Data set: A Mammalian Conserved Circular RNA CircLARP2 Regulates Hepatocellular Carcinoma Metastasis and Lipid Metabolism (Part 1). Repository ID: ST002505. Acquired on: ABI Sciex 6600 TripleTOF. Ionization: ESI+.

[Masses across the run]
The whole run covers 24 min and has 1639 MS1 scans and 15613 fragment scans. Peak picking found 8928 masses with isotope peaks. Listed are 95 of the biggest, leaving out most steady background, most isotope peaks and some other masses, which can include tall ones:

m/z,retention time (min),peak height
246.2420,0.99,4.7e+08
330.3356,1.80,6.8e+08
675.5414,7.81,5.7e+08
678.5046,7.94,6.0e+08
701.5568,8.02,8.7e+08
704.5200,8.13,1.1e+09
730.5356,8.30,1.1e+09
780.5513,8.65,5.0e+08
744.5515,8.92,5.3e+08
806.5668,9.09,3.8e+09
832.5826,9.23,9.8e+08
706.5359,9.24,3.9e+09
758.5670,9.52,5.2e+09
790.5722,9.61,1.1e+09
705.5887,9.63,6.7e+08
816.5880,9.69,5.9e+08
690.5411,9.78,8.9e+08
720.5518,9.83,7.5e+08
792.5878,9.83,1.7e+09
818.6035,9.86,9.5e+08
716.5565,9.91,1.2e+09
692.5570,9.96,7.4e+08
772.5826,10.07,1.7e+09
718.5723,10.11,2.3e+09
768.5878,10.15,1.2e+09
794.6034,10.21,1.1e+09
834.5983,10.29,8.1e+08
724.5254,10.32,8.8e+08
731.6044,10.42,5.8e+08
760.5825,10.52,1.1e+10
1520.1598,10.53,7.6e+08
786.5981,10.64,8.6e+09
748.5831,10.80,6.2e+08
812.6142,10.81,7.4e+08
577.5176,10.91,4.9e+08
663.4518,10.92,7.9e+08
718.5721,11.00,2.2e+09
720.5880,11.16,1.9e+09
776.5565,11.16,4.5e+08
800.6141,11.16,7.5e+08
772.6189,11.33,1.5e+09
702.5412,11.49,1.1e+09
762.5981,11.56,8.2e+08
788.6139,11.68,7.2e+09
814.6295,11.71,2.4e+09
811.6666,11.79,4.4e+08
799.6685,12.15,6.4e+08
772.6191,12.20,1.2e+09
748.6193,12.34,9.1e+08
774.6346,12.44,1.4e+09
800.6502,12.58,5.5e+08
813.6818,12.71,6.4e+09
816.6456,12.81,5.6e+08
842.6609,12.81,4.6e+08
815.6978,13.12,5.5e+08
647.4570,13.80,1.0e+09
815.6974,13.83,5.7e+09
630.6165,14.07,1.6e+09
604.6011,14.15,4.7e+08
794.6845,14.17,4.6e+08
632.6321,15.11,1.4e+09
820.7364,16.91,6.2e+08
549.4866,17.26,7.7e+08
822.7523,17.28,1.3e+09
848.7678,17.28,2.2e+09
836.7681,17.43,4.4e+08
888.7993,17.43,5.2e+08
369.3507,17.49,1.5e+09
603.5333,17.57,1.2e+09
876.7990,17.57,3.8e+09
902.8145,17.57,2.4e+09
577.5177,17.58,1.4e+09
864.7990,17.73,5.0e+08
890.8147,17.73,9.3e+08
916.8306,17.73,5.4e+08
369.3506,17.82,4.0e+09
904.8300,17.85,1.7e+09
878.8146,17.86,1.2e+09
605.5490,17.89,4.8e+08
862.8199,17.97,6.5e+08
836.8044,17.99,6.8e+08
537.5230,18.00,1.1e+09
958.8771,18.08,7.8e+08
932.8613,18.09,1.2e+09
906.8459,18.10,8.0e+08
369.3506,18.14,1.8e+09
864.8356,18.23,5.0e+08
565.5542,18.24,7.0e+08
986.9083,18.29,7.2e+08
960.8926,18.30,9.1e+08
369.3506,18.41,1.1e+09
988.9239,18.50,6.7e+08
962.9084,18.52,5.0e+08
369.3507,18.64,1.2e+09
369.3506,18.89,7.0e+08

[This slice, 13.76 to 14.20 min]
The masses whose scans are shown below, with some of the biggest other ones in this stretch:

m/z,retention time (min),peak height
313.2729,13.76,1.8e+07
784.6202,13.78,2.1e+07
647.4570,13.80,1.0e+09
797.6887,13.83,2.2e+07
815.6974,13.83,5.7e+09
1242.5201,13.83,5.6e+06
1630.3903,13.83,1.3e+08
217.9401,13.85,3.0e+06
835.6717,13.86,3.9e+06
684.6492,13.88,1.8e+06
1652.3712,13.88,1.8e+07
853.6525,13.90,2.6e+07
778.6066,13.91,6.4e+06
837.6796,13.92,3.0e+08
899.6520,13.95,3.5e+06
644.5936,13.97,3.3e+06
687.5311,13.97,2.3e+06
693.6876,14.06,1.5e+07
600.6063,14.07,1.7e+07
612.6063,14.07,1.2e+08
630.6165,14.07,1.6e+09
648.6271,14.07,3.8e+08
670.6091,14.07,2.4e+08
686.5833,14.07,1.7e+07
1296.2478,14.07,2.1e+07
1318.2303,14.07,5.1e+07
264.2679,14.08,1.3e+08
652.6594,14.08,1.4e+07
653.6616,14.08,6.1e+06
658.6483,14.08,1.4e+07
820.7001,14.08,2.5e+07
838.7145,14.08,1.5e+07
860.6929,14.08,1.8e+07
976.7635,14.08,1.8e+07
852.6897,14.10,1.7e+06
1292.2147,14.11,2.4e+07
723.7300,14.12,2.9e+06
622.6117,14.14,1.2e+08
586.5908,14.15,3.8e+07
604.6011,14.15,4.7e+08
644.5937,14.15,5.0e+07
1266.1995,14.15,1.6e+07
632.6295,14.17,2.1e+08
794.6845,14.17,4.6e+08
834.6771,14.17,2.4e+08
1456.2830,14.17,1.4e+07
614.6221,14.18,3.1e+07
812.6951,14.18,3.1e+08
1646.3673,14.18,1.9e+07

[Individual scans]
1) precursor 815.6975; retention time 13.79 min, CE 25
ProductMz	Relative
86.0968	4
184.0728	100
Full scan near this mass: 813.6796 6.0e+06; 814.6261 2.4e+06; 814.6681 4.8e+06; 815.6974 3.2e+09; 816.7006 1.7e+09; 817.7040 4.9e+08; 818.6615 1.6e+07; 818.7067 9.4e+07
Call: C47H96N2O6P+; most likely C47H95N2O6P as [M+H]+. No structure assigned.
Peak formulas, by exact mass:
  184.0728 = C5H15NO4P+

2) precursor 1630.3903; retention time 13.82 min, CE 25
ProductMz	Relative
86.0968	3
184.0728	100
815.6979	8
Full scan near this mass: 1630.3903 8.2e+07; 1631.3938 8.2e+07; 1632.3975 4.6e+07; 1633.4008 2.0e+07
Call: Comes out with scan 1, and the two masses fit one molecule, C47H95N2O6P, as [M+H]+ there and [2M+H]+ here. Likely the lipid SM 42:1;O2 (C47H95N2O6P, [2M+H]+). This ion alone may not settle the call.

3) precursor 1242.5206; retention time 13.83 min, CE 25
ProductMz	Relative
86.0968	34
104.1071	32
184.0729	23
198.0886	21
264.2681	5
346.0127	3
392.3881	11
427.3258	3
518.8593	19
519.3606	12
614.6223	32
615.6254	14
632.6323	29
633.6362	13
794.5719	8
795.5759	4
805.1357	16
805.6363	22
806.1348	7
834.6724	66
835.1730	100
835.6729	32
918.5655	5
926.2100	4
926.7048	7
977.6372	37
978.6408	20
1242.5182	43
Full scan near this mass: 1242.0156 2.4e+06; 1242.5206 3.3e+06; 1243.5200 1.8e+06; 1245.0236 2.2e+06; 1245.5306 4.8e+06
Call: Fragments with one fitting formula: 104.1071 C5H14NO+, 86.0968 C5H12N+. No formula scored well. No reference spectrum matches.

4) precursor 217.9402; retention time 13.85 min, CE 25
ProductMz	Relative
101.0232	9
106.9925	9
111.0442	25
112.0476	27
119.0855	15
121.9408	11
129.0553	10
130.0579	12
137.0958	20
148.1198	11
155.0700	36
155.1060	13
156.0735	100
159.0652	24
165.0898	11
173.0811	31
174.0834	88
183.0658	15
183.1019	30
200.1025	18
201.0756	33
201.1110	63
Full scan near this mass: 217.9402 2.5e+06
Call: No formula scored well. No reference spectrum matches.

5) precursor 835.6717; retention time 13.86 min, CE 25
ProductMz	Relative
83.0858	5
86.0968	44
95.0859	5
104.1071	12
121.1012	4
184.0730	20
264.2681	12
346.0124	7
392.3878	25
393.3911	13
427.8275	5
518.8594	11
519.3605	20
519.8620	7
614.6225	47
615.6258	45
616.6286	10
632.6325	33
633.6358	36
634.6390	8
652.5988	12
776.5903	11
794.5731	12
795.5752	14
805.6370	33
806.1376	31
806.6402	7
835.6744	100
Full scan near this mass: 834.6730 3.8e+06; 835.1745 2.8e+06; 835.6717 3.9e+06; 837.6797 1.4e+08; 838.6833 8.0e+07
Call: Fragments with one fitting formula: 121.1012 C9H13+, 104.1071 C5H14NO+, 95.0859 C7H11+, 86.0968 C5H12N+, 83.0858 C6H11+. No formula scored well. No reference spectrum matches.

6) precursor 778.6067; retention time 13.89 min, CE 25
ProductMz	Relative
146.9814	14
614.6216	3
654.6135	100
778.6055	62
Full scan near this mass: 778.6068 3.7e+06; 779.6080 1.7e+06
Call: Ion formula probably C44H86NNaO6P+. This ion alone may not settle the call.

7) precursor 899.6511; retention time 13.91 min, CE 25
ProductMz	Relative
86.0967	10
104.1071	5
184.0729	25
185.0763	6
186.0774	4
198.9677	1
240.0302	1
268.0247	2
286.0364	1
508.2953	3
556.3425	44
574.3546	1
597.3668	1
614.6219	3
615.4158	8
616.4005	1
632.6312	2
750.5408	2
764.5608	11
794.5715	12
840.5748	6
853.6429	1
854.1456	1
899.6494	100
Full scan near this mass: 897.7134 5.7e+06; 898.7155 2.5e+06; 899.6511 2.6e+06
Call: Fragments with one fitting formula: 104.1071 C5H14NO+, 86.0967 C5H12N+. No formula scored well. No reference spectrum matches.

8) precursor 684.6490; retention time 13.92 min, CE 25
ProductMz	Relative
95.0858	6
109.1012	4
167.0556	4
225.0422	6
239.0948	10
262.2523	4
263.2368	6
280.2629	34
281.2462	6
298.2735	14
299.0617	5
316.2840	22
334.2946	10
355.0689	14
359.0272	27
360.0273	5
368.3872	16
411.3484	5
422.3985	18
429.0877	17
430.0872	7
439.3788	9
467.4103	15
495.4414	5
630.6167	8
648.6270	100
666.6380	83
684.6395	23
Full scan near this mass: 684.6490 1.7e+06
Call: The ion is C42H86NO5+.

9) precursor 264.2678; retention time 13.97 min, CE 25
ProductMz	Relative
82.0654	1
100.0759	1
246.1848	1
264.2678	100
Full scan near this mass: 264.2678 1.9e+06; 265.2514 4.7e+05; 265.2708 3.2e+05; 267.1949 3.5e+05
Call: Ion formula probably C18H34N+. Possibly formed in the source.

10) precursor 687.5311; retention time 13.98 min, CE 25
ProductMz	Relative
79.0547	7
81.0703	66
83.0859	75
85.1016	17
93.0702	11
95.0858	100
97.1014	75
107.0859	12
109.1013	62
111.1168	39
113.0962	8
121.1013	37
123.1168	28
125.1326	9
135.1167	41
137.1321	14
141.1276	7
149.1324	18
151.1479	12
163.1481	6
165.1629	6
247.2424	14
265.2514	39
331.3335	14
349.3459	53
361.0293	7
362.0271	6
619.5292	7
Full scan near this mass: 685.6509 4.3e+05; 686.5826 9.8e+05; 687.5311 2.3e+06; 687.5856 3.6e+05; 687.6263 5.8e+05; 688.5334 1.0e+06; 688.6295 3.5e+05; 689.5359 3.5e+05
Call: Ion formula probably C41H76KO5+.
Peak formulas, by exact mass:
  79.0547 = C6H7+
  81.0703 = C6H9+
  83.0859 = C6H11+
  85.1016 = C6H13+
  93.0702 = C7H9+
  95.0858 = C7H11+
  97.1014 = C7H13+
  107.0859 = C8H11+
  109.1013 = C8H13+
  111.1168 = C8H15+
  113.0962 = C7H13O+
  121.1013 = C9H13+
  123.1168 = C9H15+
  125.1326 = C9H17+
  135.1167 = C10H15+
  137.1321 = C10H17+
  141.1276 = C9H17O+
  149.1324 = C11H17+
  151.1479 = C11H19+
  163.1481 = C12H19+
  247.2424 = C18H31+
  349.3459 = C24H45O+
  619.5292 = C39H71O5+ (C2H5K lost)

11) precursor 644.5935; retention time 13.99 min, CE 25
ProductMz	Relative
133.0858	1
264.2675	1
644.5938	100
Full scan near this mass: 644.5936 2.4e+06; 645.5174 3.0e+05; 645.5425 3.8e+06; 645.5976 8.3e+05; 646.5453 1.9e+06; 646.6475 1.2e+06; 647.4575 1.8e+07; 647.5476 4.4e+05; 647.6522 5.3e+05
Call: The ion is C40H79NNaO3+. This ion alone may not settle the call.

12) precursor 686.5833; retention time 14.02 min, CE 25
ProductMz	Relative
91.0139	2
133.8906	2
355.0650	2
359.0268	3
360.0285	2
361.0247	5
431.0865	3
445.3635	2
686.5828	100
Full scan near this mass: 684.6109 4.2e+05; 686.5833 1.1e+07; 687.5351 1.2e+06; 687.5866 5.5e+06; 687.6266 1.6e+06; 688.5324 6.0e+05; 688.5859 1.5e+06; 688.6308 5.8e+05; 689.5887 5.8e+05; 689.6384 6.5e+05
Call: The ion is C42H81KNO3+. This ion alone may not settle the call.

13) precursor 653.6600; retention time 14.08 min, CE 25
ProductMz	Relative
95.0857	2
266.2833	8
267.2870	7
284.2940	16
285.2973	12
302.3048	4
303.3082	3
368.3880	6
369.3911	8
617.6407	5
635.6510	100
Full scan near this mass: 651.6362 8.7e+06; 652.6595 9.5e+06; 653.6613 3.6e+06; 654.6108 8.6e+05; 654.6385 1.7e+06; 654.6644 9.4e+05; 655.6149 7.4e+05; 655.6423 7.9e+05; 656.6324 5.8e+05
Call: The ion is C42H86NO3+. What was isolated is the M+1 isotope of that ion.

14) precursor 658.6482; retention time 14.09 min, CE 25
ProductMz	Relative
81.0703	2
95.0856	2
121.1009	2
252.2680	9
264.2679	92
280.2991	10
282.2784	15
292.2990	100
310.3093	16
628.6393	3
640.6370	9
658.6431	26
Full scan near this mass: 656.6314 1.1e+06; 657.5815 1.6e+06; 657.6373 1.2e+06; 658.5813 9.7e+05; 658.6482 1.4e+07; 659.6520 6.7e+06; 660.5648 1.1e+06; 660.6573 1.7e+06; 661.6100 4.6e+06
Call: The ion is C44H84NO2+.
Peak formulas, by exact mass:
  252.2680 = C17H34N+
  264.2679 = C18H34N+
  280.2991 = C19H38N+
  282.2784 = C18H36NO+
  658.6431 = C44H84NO2+ (precursor)

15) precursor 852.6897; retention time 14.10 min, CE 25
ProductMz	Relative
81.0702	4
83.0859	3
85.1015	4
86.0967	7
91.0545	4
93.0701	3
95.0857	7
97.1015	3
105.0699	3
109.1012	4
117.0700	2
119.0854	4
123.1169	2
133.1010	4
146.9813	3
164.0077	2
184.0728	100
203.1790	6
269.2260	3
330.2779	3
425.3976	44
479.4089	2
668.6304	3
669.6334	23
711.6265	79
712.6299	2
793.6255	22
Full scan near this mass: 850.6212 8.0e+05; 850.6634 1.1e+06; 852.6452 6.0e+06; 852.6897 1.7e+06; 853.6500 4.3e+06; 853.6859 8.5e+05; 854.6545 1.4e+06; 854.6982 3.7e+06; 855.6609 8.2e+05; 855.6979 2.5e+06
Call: Fragments with one fitting formula: 95.0857 C7H11+, 86.0967 C5H12N+. No formula scored well. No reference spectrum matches. The spectrum may be mixed.

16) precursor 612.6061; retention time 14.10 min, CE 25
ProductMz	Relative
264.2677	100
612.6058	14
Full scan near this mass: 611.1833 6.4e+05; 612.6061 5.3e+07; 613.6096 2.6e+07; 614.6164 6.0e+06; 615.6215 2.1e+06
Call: The ion is C42H78NO+. This ion alone may not settle the call.

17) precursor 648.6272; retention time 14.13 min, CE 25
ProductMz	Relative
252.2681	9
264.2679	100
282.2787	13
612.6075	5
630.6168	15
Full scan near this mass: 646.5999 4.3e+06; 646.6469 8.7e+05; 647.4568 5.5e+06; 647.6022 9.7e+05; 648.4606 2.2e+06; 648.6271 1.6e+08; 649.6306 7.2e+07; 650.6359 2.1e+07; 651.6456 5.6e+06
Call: Elutes with scan 12, and the two masses fit one molecule, C42H81NO3, as [M+K]+ there and [M+H]+ here. Fragments are those of a ceramide. Mass fits Cer 18:1;O2/24:1, C42H81NO3, as [M+H]+. Double-bond positions are not determined.
Peak formulas, by exact mass:
  252.2681 = C17H34N+
  264.2679 = C18H34N+
  282.2787 = C18H36NO+
  612.6075 = C42H78NO+ (2 H2O lost)
  630.6168 = C42H80NO2+ (H2O lost)

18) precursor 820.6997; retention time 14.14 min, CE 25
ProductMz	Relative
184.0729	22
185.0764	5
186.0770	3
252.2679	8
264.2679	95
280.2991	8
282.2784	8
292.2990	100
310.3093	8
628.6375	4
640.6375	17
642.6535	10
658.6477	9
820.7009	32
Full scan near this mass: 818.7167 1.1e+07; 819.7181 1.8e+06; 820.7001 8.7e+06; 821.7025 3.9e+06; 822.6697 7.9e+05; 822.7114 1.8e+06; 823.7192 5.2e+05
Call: The ion is C50H94NO7+. Class: Sphingolipids.
Peak formulas, by exact mass:
  252.2679 = C17H34N+
  264.2679 = C18H34N+
  280.2991 = C19H38N+
  282.2784 = C18H36NO+
  642.6535 = C44H84NO+ (C6H10O6 lost)
  820.7009 = C50H94NO7+ (precursor)

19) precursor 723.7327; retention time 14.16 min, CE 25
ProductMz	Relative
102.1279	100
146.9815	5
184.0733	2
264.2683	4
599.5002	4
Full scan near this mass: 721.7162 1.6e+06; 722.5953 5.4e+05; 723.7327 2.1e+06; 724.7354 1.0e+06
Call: Fragments with one fitting formula: 102.1279 C6H16N+. Tentative formulas, best first: C46H95N2O3+ 0.85. Top candidate: [M+H]+ of C46H94N2O3. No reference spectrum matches.

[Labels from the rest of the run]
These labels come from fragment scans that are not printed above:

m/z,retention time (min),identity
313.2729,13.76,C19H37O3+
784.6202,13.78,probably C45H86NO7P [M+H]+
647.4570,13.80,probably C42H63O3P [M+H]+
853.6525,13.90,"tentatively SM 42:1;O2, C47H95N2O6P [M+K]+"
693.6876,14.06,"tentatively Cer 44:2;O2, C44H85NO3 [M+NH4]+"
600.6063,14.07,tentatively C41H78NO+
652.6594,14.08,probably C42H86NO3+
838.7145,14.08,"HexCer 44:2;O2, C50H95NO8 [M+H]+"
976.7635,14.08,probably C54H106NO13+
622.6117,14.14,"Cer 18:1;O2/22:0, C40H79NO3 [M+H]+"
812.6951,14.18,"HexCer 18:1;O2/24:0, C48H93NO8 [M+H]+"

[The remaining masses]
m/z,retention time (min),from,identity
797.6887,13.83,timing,probably [M+H-H2O]+ of the molecule that gives 1630.3903 (likely SM 42:1;O2)
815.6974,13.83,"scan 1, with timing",probably [M+H]+ of the molecule that gives 1630.3903 (likely SM 42:1;O2)
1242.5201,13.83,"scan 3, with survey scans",probably an isotope peak of 1242.0162
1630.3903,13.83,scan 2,"likely SM 42:1;O2, C47H95N2O6P [2M+H]+"
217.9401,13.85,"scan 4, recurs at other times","no label (perhaps background, or a peak's tail)"
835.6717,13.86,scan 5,no label
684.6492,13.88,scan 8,probably C42H86NO5+
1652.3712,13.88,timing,probably [2M+Na]+ of the molecule that gives 853.6525 (tentatively SM 42:1;O2)
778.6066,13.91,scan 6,tentatively C44H86NNaO6P+
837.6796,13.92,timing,probably [M+Na]+ of the molecule that gives 853.6525 (tentatively SM 42:1;O2)
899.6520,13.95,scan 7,no label
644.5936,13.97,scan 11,probably C40H79NNaO3+
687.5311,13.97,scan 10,tentatively C41H76KO5+
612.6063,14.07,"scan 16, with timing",probably [M+H-2H2O]+ of the molecule that gives 648.6271 (Cer 18:1;O2/24:1)
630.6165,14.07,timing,probably [M+H-H2O]+ of the molecule that gives 648.6271 (Cer 18:1;O2/24:1)
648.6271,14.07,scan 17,"Cer 18:1;O2/24:1, C42H81NO3 [M+H]+"
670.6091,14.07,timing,probably [M+Na]+ of the molecule that gives 648.6271 (Cer 18:1;O2/24:1)
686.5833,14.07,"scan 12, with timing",probably [M+K]+ of the molecule that gives 648.6271 (Cer 18:1;O2/24:1)
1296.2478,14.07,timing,probably [2M+H]+ of the molecule that gives 648.6271 (Cer 18:1;O2/24:1)
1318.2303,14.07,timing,probably [2M+Na]+ of the molecule that gives 648.6271 (Cer 18:1;O2/24:1)
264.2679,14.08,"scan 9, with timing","C18H34N+, probably an in-source fragment of the molecule that gives 648.6271 (Cer 18:1;O2/24:1)"
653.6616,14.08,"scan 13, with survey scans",probably an isotope peak of 652.6594
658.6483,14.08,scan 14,C44H84NO2+
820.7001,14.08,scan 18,C50H94NO7+
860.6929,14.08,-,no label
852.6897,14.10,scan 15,no label
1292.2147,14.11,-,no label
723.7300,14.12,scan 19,no label
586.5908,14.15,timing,probably [M+H-2H2O]+ of the molecule that gives 622.6117 (Cer 18:1;O2/22:0)
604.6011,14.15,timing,probably [M+H-H2O]+ of the molecule that gives 622.6117 (Cer 18:1;O2/22:0)
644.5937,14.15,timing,probably [M+Na]+ of the molecule that gives 622.6117 (Cer 18:1;O2/22:0)
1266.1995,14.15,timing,probably [2M+Na]+ of the molecule that gives 622.6117 (Cer 18:1;O2/22:0)
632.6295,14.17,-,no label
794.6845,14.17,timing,probably [M+H-H2O]+ of the molecule that gives 812.6951 (HexCer 18:1;O2/24:0)
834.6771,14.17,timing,probably [M+Na]+ of the molecule that gives 812.6951 (HexCer 18:1;O2/24:0)
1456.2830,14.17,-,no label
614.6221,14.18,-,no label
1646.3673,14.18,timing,probably [2M+Na]+ of the molecule that gives 812.6951 (HexCer 18:1;O2/24:0)

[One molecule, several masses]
- At 13.83 min, 3 masses probably come from one molecule, likely SM 42:1;O2 (C47H95N2O6P): 1630.3903 [2M+H]+, 815.6974 [M+H]+ and 797.6887 [M+H-H2O]+.
- At 13.90 min, 3 masses probably come from one molecule, tentatively SM 42:1;O2 (C47H95N2O6P): 853.6525 [M+K]+, 837.6796 [M+Na]+ and 1652.3712 [2M+Na]+.
- At 14.07 min, 8 masses probably come from one molecule, Cer 18:1;O2/24:1 (C42H81NO3): 648.6271 [M+H]+, 670.6091 [M+Na]+, 686.5833 [M+K]+, 630.6165 [M+H-H2O]+, 612.6063 [M+H-2H2O]+, 1296.2478 [2M+H]+, 1318.2303 [2M+Na]+ and 264.2679 fragment.
- At 14.14 min, 5 masses probably come from one molecule, Cer 18:1;O2/22:0 (C40H79NO3): 622.6117 [M+H]+, 644.5937 [M+Na]+, 604.6011 [M+H-H2O]+, 586.5908 [M+H-2H2O]+ and 1266.1995 [2M+Na]+.
- At 14.18 min, 4 masses probably come from one molecule, HexCer 18:1;O2/24:0 (C48H93NO8): 812.6951 [M+H]+, 834.6771 [M+Na]+, 794.6845 [M+H-H2O]+ and 1646.3673 [2M+Na]+.